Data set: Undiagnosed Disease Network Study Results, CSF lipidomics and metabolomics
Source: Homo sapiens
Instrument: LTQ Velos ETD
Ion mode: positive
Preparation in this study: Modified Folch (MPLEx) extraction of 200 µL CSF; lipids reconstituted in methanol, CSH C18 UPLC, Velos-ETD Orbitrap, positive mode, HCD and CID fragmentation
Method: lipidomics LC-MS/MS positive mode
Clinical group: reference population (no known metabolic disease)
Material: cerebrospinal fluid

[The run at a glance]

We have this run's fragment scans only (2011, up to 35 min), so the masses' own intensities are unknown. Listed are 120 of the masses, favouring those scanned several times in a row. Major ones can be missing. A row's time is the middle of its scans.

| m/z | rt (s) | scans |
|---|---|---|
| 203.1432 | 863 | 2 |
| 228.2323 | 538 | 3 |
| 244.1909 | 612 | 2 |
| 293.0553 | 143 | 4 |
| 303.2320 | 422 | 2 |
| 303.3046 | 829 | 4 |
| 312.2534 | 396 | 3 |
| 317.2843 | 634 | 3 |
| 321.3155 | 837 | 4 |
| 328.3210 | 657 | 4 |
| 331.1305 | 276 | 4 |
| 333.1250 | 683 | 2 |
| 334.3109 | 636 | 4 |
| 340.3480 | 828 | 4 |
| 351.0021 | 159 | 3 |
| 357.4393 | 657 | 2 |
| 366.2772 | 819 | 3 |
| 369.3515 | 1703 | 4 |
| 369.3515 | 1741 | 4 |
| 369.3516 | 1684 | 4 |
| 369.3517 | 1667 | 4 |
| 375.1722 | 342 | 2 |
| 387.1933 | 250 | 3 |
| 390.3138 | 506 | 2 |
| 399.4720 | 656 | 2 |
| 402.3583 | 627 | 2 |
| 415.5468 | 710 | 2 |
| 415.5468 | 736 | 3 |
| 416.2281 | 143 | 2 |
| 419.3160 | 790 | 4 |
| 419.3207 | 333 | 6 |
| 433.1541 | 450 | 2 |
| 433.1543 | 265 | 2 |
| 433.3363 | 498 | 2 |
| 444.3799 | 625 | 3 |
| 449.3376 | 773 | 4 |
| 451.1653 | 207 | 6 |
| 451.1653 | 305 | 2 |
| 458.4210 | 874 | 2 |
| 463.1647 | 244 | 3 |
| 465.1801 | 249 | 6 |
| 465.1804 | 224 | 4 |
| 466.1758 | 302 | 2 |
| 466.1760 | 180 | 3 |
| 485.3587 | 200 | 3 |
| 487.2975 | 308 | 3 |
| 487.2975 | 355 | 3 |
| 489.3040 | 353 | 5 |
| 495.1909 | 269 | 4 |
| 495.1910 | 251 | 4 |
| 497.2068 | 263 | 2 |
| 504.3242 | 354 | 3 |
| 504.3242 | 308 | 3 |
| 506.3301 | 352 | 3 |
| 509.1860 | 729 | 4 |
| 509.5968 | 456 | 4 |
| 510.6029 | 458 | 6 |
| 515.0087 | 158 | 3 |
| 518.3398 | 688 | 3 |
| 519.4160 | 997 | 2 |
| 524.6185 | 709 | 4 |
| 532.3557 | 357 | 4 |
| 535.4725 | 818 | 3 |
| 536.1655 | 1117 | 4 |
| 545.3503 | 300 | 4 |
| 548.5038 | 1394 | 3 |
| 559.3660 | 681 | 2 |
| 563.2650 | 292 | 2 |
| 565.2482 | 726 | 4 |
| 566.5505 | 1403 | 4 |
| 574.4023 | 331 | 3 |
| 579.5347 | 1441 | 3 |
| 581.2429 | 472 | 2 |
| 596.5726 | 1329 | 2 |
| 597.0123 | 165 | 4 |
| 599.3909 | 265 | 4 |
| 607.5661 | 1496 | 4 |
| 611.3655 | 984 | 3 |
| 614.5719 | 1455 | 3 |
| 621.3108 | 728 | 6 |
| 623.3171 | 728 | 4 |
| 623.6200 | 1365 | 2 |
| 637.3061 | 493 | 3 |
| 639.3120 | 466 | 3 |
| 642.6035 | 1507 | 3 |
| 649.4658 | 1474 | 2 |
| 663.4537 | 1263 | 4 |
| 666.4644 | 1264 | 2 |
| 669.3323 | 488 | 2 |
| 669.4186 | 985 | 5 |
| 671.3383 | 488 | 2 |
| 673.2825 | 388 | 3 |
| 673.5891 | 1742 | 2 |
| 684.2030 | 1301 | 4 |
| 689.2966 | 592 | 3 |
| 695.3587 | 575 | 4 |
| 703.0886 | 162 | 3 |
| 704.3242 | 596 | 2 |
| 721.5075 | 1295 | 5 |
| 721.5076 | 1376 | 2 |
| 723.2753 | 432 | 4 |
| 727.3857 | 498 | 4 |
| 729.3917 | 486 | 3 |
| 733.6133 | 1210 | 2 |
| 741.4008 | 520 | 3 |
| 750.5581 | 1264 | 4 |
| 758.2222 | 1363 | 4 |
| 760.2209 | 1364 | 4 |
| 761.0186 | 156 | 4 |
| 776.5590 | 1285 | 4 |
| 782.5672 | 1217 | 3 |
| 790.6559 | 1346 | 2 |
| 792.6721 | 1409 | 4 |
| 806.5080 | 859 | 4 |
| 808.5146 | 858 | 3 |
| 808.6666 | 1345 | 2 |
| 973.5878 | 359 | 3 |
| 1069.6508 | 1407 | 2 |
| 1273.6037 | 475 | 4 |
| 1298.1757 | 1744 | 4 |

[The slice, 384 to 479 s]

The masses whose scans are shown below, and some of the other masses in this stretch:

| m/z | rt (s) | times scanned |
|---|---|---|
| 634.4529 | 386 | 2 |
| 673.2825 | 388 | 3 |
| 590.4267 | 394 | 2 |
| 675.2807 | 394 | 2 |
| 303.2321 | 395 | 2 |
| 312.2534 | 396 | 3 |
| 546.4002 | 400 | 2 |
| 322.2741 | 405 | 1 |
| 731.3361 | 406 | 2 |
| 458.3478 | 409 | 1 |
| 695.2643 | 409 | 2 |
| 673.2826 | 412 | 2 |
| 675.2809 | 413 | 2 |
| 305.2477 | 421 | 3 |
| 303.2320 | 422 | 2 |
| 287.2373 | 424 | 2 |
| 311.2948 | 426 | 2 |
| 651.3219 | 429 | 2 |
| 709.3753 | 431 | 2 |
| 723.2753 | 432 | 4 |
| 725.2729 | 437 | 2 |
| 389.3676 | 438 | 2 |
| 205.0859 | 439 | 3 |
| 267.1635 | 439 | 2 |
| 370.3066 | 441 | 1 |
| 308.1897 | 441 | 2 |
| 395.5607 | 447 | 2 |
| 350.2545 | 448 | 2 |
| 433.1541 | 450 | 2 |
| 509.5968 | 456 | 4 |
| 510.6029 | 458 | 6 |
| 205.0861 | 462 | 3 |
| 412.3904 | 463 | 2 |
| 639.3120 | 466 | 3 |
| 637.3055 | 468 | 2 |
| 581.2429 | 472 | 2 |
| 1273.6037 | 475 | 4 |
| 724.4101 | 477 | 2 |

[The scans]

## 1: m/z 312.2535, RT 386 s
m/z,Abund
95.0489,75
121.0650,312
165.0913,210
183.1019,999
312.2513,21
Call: [M+NH4]+ of C18H30O3; best candidate, uncertain: NP-40, CC(C)(C)CC(C)(C)c1ccc(OCCOCCO)cc1.
Peak formulas, by exact mass: m/z 312.2513 C18H34NO3+ (precursor); m/z 183.1019 C10H15O3+; m/z 165.0913 C10H13O2+; m/z 121.0650 C8H9O+; m/z 95.0489 C6H7O+
Structure candidates for C18H30O3 [M+NH4]+, most likely first: 50% NP-40, CC(C)(C)CC(C)(C)c1ccc(OCCOCCO)cc1; 50% none of these

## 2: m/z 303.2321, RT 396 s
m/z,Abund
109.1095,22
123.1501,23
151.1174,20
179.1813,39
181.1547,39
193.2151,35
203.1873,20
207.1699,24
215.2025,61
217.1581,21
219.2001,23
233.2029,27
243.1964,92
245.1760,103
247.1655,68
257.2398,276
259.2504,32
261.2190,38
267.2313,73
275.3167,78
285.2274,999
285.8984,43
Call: Best ion formula, uncertain: C20H31O2+. Some main peaks are unassigned, so the spectrum may be mixed.

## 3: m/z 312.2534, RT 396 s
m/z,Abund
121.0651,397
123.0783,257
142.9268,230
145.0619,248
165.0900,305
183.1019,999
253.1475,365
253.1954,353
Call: Best ion formula, uncertain: C18H34NO3+.

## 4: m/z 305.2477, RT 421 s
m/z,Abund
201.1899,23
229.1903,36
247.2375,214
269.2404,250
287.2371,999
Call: C20H33O2+; most likely C20H32O2 as [M+H]+. No structure assigned.
Peak formulas, by exact mass: m/z 287.2371 C20H31O+ (H2O lost)
Structure candidates for C20H32O2 [M+H]+, most likely first: 37% mestanolone, CC12CCC(=O)CC1CCC1C2CCC2(C)C1CCC2(C)O; 63% none of these

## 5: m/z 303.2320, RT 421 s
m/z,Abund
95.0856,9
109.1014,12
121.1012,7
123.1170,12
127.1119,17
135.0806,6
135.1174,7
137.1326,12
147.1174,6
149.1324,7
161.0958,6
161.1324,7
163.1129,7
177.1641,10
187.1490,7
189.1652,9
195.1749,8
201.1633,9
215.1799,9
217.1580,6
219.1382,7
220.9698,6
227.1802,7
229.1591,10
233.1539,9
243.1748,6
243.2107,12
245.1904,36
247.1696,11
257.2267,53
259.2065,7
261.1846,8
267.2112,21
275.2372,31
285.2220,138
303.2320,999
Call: Best ion formula, uncertain: C20H31O2+.
Peak formulas, by exact mass: m/z 303.2320 C20H31O2+ (precursor); m/z 285.2220 C20H29O+ (H2O lost); m/z 275.2372 C19H31O+ (CO lost); m/z 267.2112 C20H27+ (2 H2O lost); m/z 261.1846 C17H25O2+ (C3H6 lost); m/z 259.2065 C18H27O+ (C2H4O lost); m/z 257.2267 C19H29+ (CH2O2 lost); m/z 247.1696 C16H23O2+ (C4H8 lost); m/z 245.1904 C17H25O+ (C3H6O lost); m/z 243.2107 C18H27+ (C2H4O2 lost); m/z 243.1748 C17H23O+ (C3H8O lost); m/z 233.1539 C15H21O2+ (C5H10 lost); m/z 229.1591 C16H21O+ (C4H10O lost); m/z 227.1802 C17H23+ (C3H8O2 lost); m/z 219.1382 C14H19O2+ (C6H12 lost); m/z 217.1580 C15H21O+ (C5H10O lost); m/z 215.1799 C16H23+ (C4H8O2 lost); m/z 201.1633 C15H21+; m/z 195.1749 C13H23O+; m/z 187.1490 C14H19+; m/z 177.1641 C13H21+; m/z 163.1129 C11H15O+; m/z 161.1324 C12H17+; m/z 161.0958 C11H13O+; m/z 149.1324 C11H17+; m/z 147.1174 C11H15+; m/z 137.1326 C10H17+; m/z 135.1174 C10H15+; m/z 135.0806 C9H11O+; m/z 127.1119 C8H15O+; m/z 123.1170 C9H15+; m/z 121.1012 C9H13+; m/z 109.1014 C8H13+; m/z 95.0856 C7H11+

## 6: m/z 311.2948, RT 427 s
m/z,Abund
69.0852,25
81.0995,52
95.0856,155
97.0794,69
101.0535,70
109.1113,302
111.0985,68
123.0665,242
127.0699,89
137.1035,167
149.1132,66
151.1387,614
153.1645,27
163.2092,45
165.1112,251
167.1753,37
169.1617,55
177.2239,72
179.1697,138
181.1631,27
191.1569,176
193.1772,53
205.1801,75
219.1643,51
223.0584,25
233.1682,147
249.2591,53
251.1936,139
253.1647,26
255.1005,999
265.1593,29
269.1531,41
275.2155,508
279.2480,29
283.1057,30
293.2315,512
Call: Best ion formula, uncertain: C20H39O2+. Some main peaks are unassigned, so the spectrum may be mixed.

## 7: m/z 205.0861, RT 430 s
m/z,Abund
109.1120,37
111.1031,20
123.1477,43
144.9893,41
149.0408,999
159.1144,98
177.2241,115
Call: The ion is C12H13O3+. A better scan would help confirm this. Some main peaks are unassigned, so the spectrum may be mixed.

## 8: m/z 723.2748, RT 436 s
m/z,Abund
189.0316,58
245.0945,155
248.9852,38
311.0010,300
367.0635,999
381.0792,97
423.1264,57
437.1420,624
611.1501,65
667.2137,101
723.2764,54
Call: Formula only (level 4): ion C30H48N2O16P+; adduct uncertain.
Peak formulas, by exact mass: m/z 723.2764 C30H48N2O16P+ (precursor); m/z 667.2137 C26H40N2O16P+ (C4H8 lost); m/z 611.1501 C22H32N2O16P+; m/z 245.0945 C11H18O4P+; m/z 189.0316 C7H10O4P+

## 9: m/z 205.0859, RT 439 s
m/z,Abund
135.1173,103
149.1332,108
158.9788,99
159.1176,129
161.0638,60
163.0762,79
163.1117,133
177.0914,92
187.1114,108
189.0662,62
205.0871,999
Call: Best ion formula, uncertain: C12H13O3+. A better scan would help confirm this.

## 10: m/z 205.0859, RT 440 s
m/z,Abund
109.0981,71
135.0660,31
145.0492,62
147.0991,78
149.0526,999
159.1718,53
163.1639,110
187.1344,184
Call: Best ion formula, uncertain: C12H13O3+. A better scan would help confirm this. Some main peaks are unassigned, so the spectrum may be mixed.

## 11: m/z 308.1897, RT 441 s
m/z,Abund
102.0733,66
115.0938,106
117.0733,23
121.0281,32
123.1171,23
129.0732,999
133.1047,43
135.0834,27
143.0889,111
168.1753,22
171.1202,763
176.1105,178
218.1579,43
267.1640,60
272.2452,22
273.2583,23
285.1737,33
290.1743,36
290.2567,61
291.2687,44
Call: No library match. Tentative formulas, best first: C14H30NO4S+, score 0.60. The first would be C14H29NO4S as [M+H]+. If C14H30NO4S+: assigned ions: 267.1640 C12H27O4S+, 218.1579 C11H24NOS+, 176.1105 C8H18NOS+, 171.1202 C10H19S+, 143.0889 C8H15S+, 133.1047 C7H17S+, 129.0732 C7H13S+.

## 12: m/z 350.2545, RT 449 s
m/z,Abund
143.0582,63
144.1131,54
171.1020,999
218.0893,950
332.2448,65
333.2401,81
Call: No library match. No confident formula. By mass alone: 144.1131 C6H14N3O+.

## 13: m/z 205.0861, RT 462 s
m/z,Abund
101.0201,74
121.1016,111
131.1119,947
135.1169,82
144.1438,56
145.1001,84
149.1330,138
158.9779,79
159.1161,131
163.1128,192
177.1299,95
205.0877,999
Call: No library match. No confident formula.

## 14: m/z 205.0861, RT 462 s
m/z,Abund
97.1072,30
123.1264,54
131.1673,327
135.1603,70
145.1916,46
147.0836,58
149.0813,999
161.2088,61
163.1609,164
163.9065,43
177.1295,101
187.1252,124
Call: Best ion formula, uncertain: C12H13O3+. A better scan would help confirm this. Some main peaks are unassigned, so the spectrum may be mixed.

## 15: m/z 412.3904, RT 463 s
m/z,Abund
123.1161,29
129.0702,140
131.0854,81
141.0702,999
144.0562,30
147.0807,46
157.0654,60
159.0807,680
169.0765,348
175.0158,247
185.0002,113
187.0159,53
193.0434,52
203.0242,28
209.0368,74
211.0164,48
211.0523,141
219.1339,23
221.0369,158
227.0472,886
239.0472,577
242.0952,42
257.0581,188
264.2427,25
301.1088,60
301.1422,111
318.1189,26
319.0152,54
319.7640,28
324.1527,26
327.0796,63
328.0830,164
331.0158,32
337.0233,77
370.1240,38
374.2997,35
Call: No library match. No confident formula. By mass alone: 141.0702 C11H9+, 131.0854 C10H11+, 129.0702 C10H9+.

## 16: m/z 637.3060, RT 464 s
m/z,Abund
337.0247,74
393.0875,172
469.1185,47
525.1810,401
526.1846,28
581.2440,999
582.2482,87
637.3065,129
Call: Best ion formula, uncertain: C33H51O8P2+.
Peak formulas, by exact mass: m/z 637.3065 C33H51O8P2+ (precursor); m/z 581.2440 C29H43O8P2+ (C4H8 lost); m/z 525.1810 C25H35O8P2+; m/z 469.1185 C21H27O8P2+; m/z 393.0875 C15H23O8P2+; m/z 337.0247 C11H15O8P2+
Structure candidates for C33H50O8P2 [M+H]+, most likely first: 47% CC(C)(C)c1ccc(OP2(=O)OCC3(CO2)COP(=O)(Oc2ccc(C(C)(C)C)cc2C(C)(C)C)OC3)c(C(C)(C)C)c1; 53% none of these

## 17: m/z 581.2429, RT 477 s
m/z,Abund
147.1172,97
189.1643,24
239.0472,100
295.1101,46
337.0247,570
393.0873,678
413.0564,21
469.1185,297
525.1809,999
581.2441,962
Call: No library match. Tentative formulas, best first: C29H43O8P2+, score 0.19. Precursor loses C4H8 to 525.1809. By mass alone: 147.1172 C11H15+.

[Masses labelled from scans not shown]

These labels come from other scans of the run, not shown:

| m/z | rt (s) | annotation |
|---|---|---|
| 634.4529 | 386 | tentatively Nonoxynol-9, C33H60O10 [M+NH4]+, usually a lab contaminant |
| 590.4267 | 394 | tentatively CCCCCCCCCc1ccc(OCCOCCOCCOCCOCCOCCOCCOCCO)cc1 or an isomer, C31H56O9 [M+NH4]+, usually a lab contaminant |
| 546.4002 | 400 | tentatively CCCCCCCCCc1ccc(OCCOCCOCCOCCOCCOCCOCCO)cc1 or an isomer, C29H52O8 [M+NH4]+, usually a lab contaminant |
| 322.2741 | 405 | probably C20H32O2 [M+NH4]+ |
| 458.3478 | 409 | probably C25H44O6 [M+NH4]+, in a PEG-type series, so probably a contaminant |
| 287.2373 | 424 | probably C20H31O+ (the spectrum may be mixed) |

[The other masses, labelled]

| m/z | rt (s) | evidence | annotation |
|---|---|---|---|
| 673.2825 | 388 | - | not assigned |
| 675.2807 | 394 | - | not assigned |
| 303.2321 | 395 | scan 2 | tentatively C20H31O2+ (the spectrum may be mixed) |
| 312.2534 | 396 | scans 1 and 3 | tentatively NP-40, C18H30O3 [M+NH4]+, usually a lab contaminant |
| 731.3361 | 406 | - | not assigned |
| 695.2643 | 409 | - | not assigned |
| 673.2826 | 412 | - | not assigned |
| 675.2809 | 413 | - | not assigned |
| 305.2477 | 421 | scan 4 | probably C20H32O2 [M+H]+ |
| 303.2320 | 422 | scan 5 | tentatively C20H31O2+ |
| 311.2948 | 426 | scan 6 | tentatively C20H39O2+ (the spectrum may be mixed) |
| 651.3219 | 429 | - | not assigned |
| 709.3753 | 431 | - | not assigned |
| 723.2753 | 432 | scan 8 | C30H48N2O16P+ |
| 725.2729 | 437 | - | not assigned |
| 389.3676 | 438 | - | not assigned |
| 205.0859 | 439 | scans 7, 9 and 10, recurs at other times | probably C12H13O3+ (the spectrum may be mixed) (perhaps background, or a peak's tail) |
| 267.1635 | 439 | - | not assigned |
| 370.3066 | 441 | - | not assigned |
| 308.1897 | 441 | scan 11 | not assigned |
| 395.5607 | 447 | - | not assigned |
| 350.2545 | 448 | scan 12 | not assigned |
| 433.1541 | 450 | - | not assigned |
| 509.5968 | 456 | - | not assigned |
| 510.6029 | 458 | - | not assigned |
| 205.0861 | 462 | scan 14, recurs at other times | tentatively C12H13O3+ (the spectrum may be mixed) (perhaps background, or a peak's tail) |
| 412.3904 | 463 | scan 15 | not assigned |
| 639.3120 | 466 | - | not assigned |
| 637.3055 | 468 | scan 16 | tentatively C33H51O8P2+ |
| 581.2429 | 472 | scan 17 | not assigned |
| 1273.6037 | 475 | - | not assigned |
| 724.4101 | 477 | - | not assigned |